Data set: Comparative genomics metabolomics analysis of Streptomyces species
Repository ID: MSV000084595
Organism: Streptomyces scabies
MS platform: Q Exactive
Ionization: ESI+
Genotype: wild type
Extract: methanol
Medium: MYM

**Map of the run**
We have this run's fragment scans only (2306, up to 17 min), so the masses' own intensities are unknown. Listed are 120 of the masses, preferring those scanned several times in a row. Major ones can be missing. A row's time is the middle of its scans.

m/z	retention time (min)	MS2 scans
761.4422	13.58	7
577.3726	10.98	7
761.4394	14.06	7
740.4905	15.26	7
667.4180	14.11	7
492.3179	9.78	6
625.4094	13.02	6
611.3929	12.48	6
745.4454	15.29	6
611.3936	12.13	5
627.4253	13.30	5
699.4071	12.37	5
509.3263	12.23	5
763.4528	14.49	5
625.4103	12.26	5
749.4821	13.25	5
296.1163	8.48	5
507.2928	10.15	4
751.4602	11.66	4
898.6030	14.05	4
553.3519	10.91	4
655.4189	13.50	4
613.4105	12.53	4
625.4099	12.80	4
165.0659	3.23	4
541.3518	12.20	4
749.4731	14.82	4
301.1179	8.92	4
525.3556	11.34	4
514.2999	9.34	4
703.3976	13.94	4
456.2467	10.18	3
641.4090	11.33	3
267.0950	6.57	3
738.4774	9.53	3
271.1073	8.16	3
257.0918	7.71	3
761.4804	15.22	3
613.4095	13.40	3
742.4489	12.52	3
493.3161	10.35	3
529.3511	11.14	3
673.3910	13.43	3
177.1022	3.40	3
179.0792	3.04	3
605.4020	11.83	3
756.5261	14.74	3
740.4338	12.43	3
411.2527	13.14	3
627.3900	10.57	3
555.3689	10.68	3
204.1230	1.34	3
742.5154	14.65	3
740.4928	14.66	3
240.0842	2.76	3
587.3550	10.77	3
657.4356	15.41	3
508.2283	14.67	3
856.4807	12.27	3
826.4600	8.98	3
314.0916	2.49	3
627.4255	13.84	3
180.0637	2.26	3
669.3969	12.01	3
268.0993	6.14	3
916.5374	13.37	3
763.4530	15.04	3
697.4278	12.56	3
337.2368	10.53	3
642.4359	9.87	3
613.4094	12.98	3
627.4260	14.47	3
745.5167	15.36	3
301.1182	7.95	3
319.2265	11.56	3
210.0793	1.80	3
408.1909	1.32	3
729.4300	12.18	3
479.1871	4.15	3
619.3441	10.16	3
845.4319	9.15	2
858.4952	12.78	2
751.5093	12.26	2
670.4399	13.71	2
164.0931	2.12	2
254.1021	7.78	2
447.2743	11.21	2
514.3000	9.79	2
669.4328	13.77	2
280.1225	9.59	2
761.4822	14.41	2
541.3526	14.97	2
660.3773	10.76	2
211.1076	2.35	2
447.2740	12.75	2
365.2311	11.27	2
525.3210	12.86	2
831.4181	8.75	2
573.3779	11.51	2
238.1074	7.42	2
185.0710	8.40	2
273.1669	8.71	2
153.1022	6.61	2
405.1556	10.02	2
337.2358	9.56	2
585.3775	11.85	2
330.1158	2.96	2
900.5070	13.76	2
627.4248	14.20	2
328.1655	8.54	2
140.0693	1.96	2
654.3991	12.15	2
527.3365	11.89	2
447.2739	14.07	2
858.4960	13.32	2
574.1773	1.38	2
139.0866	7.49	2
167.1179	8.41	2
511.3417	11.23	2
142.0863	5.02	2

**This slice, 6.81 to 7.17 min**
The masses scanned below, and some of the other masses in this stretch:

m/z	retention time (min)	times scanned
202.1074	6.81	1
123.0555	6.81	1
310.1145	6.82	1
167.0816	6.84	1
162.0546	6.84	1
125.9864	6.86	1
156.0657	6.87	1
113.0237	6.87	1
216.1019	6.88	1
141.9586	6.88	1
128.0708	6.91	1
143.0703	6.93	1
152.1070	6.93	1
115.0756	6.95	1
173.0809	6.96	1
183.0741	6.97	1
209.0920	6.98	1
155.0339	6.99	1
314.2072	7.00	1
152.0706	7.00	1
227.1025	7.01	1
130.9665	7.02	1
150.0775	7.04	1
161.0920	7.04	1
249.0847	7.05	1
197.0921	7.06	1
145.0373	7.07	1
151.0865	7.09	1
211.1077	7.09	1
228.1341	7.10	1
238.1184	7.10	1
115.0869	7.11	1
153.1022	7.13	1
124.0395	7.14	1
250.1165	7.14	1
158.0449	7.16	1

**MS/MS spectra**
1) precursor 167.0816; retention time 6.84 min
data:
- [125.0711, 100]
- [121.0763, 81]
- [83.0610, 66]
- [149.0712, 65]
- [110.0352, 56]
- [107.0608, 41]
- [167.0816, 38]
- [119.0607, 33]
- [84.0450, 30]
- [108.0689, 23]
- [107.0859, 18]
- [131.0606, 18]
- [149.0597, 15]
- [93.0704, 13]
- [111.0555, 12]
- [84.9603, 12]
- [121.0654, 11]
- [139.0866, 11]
C8H11N2O2+; most likely C8H10N2O2 as [M+H]+. No structure assigned. Confidence 0.85.
Fragment ions: m/z 83.0610 C4H7N2+; m/z 84.0450 C4H6NO+; m/z 93.0704 C7H9+; m/z 107.0608 C6H7N2+; m/z 108.0689 C6H8N2+•; m/z 111.0555 C5H7N2O+; m/z 119.0607 C7H7N2+; m/z 121.0763 C7H9N2+; m/z 125.0711 C6H9N2O+; m/z 131.0606 C8H7N2+; m/z 139.0866 C7H11N2O+; m/z 149.0712 C8H9N2O+; m/z 167.0816 C8H11N2O2+ (precursor)

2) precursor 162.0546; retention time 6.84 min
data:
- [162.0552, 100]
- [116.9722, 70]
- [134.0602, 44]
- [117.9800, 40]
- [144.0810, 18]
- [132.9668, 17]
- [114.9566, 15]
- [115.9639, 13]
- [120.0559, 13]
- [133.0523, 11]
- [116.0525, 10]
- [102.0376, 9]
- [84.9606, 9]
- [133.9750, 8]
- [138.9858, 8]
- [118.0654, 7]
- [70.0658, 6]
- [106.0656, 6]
Best ion formula, uncertain: C9H8NO2+.

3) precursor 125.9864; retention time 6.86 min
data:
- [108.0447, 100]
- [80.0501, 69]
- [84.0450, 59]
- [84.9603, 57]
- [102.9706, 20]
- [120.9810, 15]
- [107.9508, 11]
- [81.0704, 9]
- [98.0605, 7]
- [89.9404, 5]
Likely inorganic or metal-containing ion. This scan alone may not settle the call. Confidence 0.78.

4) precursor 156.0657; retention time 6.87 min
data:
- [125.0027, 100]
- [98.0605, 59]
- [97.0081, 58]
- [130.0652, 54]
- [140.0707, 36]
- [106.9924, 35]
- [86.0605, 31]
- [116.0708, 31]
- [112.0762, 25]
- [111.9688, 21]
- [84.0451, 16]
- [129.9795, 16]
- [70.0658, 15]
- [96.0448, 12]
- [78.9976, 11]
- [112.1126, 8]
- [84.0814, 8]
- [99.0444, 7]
The ion is C7H10NO3+. Some main peaks are unassigned, so the spectrum may be mixed.

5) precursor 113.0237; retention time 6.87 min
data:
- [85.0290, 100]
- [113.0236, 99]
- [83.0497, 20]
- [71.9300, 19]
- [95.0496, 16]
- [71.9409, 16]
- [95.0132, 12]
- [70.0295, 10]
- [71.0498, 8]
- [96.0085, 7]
Best ion formula, uncertain: C5H5O3+. Confidence 0.53.
Fragment ions: m/z 85.0290 C4H5O2+; m/z 95.0132 C5H3O2+; m/z 113.0236 C5H5O3+ (precursor)

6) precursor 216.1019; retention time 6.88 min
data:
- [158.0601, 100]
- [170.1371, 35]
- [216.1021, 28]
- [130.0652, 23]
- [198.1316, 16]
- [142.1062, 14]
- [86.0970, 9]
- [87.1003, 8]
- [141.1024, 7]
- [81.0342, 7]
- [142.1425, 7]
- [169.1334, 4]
The ion is C13H14NO2+. Confidence 1.00.
Fragment ions: m/z 81.0342 C5H5O+; m/z 130.0652 C9H8N+; m/z 158.0601 C10H8NO+; m/z 216.1021 C13H14NO2+ (precursor)

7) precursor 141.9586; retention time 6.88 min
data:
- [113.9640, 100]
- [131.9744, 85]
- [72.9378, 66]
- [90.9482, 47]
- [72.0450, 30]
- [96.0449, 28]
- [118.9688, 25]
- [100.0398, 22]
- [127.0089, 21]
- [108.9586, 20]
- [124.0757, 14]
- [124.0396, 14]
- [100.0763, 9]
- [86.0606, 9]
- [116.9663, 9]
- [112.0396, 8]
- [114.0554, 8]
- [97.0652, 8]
Likely inorganic or metal-containing ion. Confidence 0.80.

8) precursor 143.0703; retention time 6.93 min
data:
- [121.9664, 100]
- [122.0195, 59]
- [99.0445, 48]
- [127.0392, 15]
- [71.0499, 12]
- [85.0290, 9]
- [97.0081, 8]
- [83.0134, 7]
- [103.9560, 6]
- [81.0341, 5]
The ion is C7H11O3+. Some main peaks are unassigned, so the spectrum may be mixed.

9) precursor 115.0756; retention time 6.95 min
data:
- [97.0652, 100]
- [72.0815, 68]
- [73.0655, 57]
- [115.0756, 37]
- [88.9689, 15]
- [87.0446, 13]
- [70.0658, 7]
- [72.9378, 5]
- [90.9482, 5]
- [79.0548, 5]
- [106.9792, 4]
C6H11O2+; most likely C6H10O2 as [M+H]+. No structure assigned. Confidence 0.97.
Fragment ions: m/z 73.0655 C4H9O+; m/z 79.0548 C6H7+; m/z 87.0446 C4H7O2+; m/z 97.0652 C6H9O+; m/z 115.0756 C6H11O2+ (precursor)
Chance of each structure for C6H10O2 [M+H]+: 5-Hexanolide, CC1CCCC(=O)O1 (0.18); 3-hexenoic acid, CCC=CCC(=O)O (0.08); Hexane-2,5-dione, CC(=O)CCC(C)=O (0.04); 4-ethyl-4-methyloxetan-2-one, CCC1(C)CC(=O)O1 (0.03); Gamma-Caprolactone, CCC1CCC(=O)O1 (0.03); none of these (0.64)

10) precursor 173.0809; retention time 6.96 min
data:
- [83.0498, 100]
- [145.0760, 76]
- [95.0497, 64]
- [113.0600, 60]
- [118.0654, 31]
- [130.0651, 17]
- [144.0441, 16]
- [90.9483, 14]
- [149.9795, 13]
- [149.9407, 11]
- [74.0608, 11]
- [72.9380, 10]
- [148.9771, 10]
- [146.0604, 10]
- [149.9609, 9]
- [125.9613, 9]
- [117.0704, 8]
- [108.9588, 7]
The ion is C8H13O4+. Confidence 0.99.
Fragment ions: m/z 83.0498 C5H7O+; m/z 95.0497 C6H7O+; m/z 113.0600 C6H9O2+

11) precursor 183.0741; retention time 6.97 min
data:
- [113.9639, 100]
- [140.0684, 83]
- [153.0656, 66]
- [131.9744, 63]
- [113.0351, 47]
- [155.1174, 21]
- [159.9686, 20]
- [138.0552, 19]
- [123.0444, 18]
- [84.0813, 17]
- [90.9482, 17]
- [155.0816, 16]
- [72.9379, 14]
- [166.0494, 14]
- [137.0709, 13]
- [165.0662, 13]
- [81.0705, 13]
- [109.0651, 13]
Mass differences fit HNCO to 140.0684. By mass alone: 113.0351 C4H5N2O2+, 84.0813 C5H10N+. Often a marker: 84.0813 (lysine or pipecolate immonium); isomers are possible.

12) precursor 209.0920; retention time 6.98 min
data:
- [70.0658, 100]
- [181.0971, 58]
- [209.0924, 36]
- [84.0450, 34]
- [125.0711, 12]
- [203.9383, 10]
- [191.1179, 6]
The ion is C10H13N2O3+. Confidence 1.00.
Fragment ions: m/z 70.0658 C4H8N+; m/z 84.0450 C4H6NO+; m/z 125.0711 C6H9N2O+; m/z 181.0971 C9H13N2O2+; m/z 209.0924 C10H13N2O3+ (precursor)
Chance of each structure: 1,7-diazatricyclo[7.3.0.03,7]dodecane-2,6,8-trione, O=C1C2CCC(=O)N2C(=O)C2CCCN12 as [M+H]+ (0.21); Cyclo(Pro-Glu), O=C(O)CCC1NC(=O)C2CCCN2C1=O as [M+H-H2O]+ (0.10); PyroGlu-Pro, O=C1CCC(C(=O)N2CCCC2C(=O)O)N1 as [M+H-H2O]+ (0.06); none of these (0.63)

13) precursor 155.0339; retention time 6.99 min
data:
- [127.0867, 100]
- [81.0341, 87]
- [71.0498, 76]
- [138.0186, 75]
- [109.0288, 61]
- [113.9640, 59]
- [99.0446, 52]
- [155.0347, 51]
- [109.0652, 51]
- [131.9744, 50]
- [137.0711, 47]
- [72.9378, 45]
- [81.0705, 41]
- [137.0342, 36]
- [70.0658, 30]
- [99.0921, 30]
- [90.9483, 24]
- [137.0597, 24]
Mass differences fit CH2O2 to 109.0288, C2H2O3 to 81.0341. By mass alone: 109.0288 C6H5O2+, 99.0446 C5H7O2+.

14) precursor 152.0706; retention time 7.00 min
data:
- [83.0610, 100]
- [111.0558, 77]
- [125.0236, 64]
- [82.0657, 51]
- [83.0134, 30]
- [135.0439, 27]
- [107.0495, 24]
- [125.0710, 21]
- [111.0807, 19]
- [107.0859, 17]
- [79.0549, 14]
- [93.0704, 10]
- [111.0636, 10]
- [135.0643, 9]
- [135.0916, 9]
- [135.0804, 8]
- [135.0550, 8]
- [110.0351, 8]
The ion is C8H10NO2+. Some main peaks are unassigned, so the spectrum may be mixed.

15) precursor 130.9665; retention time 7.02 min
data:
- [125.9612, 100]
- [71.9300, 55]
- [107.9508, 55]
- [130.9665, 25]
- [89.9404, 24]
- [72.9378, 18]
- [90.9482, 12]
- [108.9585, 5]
Likely inorganic or metal-containing ion. Confidence 0.80.

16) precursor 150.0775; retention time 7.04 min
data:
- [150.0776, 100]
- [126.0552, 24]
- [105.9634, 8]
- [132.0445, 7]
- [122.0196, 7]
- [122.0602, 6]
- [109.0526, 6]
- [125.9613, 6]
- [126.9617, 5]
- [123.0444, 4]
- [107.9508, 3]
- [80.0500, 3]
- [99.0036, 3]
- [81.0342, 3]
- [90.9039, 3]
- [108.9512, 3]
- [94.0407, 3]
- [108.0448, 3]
Best ion formula, uncertain: C6H8N5+. This scan alone may not settle the call.

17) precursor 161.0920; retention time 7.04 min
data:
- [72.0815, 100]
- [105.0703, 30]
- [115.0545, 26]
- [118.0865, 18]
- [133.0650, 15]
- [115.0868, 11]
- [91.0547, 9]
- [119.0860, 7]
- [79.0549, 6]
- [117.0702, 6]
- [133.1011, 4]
[M+H]+ of C6H12N2O3; best candidate, uncertain: N-carbamoyl-valine, CC(C)C(NC(N)=O)C(=O)O. Confidence 0.62. Class: Carboxylic acids and derivatives.
Fragment ions: m/z 72.0815 C4H10N+; m/z 115.0868 C5H11N2O+; m/z 118.0865 C5H12NO2+
Chance of each structure for C6H12N2O3 [M+H]+: N-carbamoyl-valine, CC(C)C(NC(N)=O)C(=O)O (0.62); none of these (0.38)

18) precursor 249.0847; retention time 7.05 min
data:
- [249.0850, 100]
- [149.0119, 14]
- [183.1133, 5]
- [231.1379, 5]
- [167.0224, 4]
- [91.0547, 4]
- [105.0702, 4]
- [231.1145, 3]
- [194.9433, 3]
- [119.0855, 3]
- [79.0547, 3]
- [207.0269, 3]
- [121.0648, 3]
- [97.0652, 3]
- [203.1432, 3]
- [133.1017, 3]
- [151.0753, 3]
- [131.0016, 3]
Best ion formula, uncertain: C10H14N2NaO4+. Another ion of the same compound would help confirm this. Confidence 0.67.
Fragment ions: m/z 79.0547 C6H7+; m/z 91.0547 C7H7+; m/z 97.0652 C6H9O+; m/z 105.0702 C8H9+; m/z 119.0855 C9H11+; m/z 121.0648 C8H9O+; m/z 133.1017 C10H13+; m/z 151.0753 C9H11O2+; m/z 249.0850 C10H14N2NaO4+ (precursor)

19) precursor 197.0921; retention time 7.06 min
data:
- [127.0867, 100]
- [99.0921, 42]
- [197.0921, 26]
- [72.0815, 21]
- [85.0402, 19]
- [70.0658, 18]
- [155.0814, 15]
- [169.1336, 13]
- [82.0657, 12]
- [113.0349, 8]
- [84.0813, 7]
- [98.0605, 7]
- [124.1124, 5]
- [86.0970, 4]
The ion is C9H13N2O3+. Confidence 1.00.
Fragment ions: m/z 70.0658 C4H8N+; m/z 72.0815 C4H10N+; m/z 82.0657 C5H8N+; m/z 84.0813 C5H10N+; m/z 85.0402 C3H5N2O+; m/z 98.0605 C5H8NO+; m/z 99.0921 C5H11N2+; m/z 113.0349 C4H5N2O2+; m/z 127.0867 C6H11N2O+; m/z 155.0814 C7H11N2O2+; m/z 197.0921 C9H13N2O3+ (precursor)

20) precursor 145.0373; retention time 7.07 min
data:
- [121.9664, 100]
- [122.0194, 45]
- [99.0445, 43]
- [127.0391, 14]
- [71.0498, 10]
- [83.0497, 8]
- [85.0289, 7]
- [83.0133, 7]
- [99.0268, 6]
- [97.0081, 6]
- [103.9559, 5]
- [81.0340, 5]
The ion is C6H6N2NaO+. Another ion of the same compound would help confirm this. Some main peaks are unassigned, so the spectrum may be mixed.

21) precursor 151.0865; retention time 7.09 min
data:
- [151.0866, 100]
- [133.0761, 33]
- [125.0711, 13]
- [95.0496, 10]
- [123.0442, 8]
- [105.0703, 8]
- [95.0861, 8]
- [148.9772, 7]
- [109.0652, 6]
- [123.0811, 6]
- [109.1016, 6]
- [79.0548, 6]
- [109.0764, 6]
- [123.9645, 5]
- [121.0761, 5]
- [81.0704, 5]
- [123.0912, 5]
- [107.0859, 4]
The ion is C8H11N2O+. Confidence 0.98.
Fragment ions: m/z 79.0548 C6H7+; m/z 81.0704 C6H9+; m/z 95.0496 C6H7O+; m/z 95.0861 C7H11+; m/z 109.0652 C7H9O+; m/z 109.0764 C6H9N2+; m/z 121.0761 C7H9N2+; m/z 123.0912 C7H11N2+; m/z 125.0711 C6H9N2O+; m/z 133.0761 C8H9N2+; m/z 151.0866 C8H11N2O+ (precursor)

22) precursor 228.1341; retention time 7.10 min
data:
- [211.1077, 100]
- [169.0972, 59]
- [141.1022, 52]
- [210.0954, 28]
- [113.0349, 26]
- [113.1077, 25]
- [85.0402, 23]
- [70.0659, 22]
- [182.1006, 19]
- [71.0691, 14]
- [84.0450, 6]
C10H18N3O3+; most likely C10H17N3O3 as [M+H]+. No structure assigned. Confidence 0.87. Class: Carboxylic acids and derivatives.
Fragment ions: m/z 70.0659 C4H8N+; m/z 84.0450 C4H6NO+; m/z 85.0402 C3H5N2O+; m/z 113.0349 C4H5N2O2+; m/z 113.1077 C6H13N2+; m/z 141.1022 C7H13N2O+; m/z 169.0972 C8H13N2O2+; m/z 211.1077 C10H15N2O3+
Chance of each structure for C10H17N3O3 [M+H]+: Cordycedipeptide A, CCC(C)C1NC(=O)C(CC(N)=O)NC1=O (0.39); CC(C)CC1NC(=O)C(CC(N)=O)NC1=O (0.20); none of these (0.41)

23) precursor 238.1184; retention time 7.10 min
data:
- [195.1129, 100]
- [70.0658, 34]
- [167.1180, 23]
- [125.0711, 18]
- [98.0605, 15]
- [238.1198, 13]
The ion is C11H16N3O3+. Confidence 0.91.
Fragment ions: m/z 70.0658 C4H8N+; m/z 98.0605 C5H8NO+; m/z 125.0711 C6H9N2O+; m/z 167.1180 C9H15N2O+; m/z 195.1129 C10H15N2O2+; m/z 238.1198 C11H16N3O3+ (precursor)

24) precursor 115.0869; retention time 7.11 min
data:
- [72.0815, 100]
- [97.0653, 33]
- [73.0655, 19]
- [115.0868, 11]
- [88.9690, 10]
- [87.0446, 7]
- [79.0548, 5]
Mass differences fit HNCO to 72.0815.

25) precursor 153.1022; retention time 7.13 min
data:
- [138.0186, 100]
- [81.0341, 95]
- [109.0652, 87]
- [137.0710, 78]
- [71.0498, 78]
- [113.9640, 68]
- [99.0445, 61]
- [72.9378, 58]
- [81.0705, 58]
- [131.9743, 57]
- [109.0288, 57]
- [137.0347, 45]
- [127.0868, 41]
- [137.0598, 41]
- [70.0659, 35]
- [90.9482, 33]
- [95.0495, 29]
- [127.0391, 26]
Best ion formula, uncertain: C8H13N2O+. Confidence 0.63.
Fragment ions: m/z 70.0659 C4H8N+; m/z 71.0498 C4H7O+; m/z 81.0341 C5H5O+; m/z 81.0705 C6H9+; m/z 95.0495 C6H7O+; m/z 109.0652 C7H9O+; m/z 127.0868 C6H11N2O+; m/z 137.0710 C7H9N2O+

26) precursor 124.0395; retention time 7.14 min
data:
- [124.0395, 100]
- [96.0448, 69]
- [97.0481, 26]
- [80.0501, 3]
C6H6NO2+; most likely C6H5NO2 as [M+H]+. No structure assigned. Confidence 0.93.
Fragment ions: m/z 80.0501 C5H6N+; m/z 96.0448 C5H6NO+; m/z 124.0395 C6H6NO2+ (precursor)
Chance of each structure for C6H5NO2 [M+H]+: nicotinic acid, O=C(O)c1cccnc1 (0.36); Isonicotinic acid, O=C(O)c1ccncc1 (0.03); none of these (0.61)

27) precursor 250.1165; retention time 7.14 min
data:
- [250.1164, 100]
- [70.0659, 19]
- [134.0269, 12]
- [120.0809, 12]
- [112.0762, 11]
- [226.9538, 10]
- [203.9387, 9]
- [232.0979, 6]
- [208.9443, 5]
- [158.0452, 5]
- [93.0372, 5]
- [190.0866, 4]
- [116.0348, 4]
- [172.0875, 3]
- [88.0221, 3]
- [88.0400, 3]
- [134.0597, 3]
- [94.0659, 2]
Elutes with scan 22, and together they fit one molecule, C10H17N3O3, as [M+H]+ there and [M+Na]+ here. That would make the ion C10H17N3NaO3+.
Fragment ions: m/z 70.0659 C4H8N+; m/z 88.0400 C3H6NO2+; m/z 94.0659 C6H8N+; m/z 112.0762 C6H10NO+; m/z 116.0348 C4H6NO3+; m/z 120.0809 C8H10N+; m/z 134.0597 C8H8NO+; m/z 172.0875 C10H10N3+; m/z 250.1164 C10H17N3NaO3+ (precursor)

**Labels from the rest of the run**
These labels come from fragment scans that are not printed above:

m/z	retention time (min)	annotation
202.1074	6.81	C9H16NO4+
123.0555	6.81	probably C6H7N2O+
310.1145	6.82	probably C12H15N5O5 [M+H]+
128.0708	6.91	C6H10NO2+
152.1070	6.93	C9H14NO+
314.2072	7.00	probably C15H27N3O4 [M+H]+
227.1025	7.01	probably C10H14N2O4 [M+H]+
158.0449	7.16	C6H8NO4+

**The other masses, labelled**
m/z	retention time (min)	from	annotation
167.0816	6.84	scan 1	probably C8H10N2O2 [M+H]+
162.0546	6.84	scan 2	tentatively C9H8NO2+
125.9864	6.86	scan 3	probably an inorganic or metal-containing ion
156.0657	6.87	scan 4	probably C7H10NO3+ (the spectrum may be mixed)
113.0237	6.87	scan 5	tentatively C5H5O3+
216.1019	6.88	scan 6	C13H14NO2+
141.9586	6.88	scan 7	probably an inorganic or metal-containing ion
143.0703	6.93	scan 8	probably C7H11O3+ (the spectrum may be mixed)
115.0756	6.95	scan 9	probably C6H10O2 [M+H]+
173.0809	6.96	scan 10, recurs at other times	C8H13O4+ (perhaps background, or a peak's tail)
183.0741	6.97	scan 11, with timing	probably [M+Na]+ of the molecule that gives 161.0920 (tentatively N-carbamoyl-valine)
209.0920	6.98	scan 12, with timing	probably [M+H-H2O]+ of the molecule that gives 227.1025 (C10H14N2O4)
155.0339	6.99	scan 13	not assigned
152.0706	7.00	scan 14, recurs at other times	probably C8H10NO2+ (the spectrum may be mixed) (perhaps background, or a peak's tail)
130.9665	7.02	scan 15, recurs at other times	probably an inorganic or metal-containing ion (perhaps background, or a peak's tail)
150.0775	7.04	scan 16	tentatively C6H8N5+
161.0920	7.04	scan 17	tentatively N-carbamoyl-valine, C6H12N2O3 [M+H]+
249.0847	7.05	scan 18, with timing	probably [M+Na]+ of the molecule that gives 227.1025 (C10H14N2O4)
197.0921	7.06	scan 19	C9H13N2O3+
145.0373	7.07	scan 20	probably C6H6N2NaO+ (the spectrum may be mixed)
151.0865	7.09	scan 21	C8H11N2O+
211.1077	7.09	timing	probably [M+H-NH3]+ of the molecule that gives 228.1341 (C10H17N3O3)
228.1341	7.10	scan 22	probably C10H17N3O3 [M+H]+
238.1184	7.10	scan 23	C11H16N3O3+
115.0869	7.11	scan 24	not assigned
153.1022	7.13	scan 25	tentatively C8H13N2O+
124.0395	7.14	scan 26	probably C6H5NO2 [M+H]+
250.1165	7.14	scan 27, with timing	probably [M+Na]+ of the molecule that gives 228.1341 (C10H17N3O3)

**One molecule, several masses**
- At 7.01 min, 3 masses probably come from one molecule, C10H14N2O4: 227.1025 [M+H]+, 249.0847 [M+Na]+ and 209.0920 [M+H-H2O]+.
- At 7.04 min, 2 masses probably come from one molecule, tentatively N-carbamoyl-valine (C6H12N2O3): 161.0920 [M+H]+ and 183.0741 [M+Na]+.
- At 7.10 min, 3 masses probably come from one molecule, C10H17N3O3: 228.1341 [M+H]+, 250.1165 [M+Na]+ and 211.1077 [M+H-NH3]+.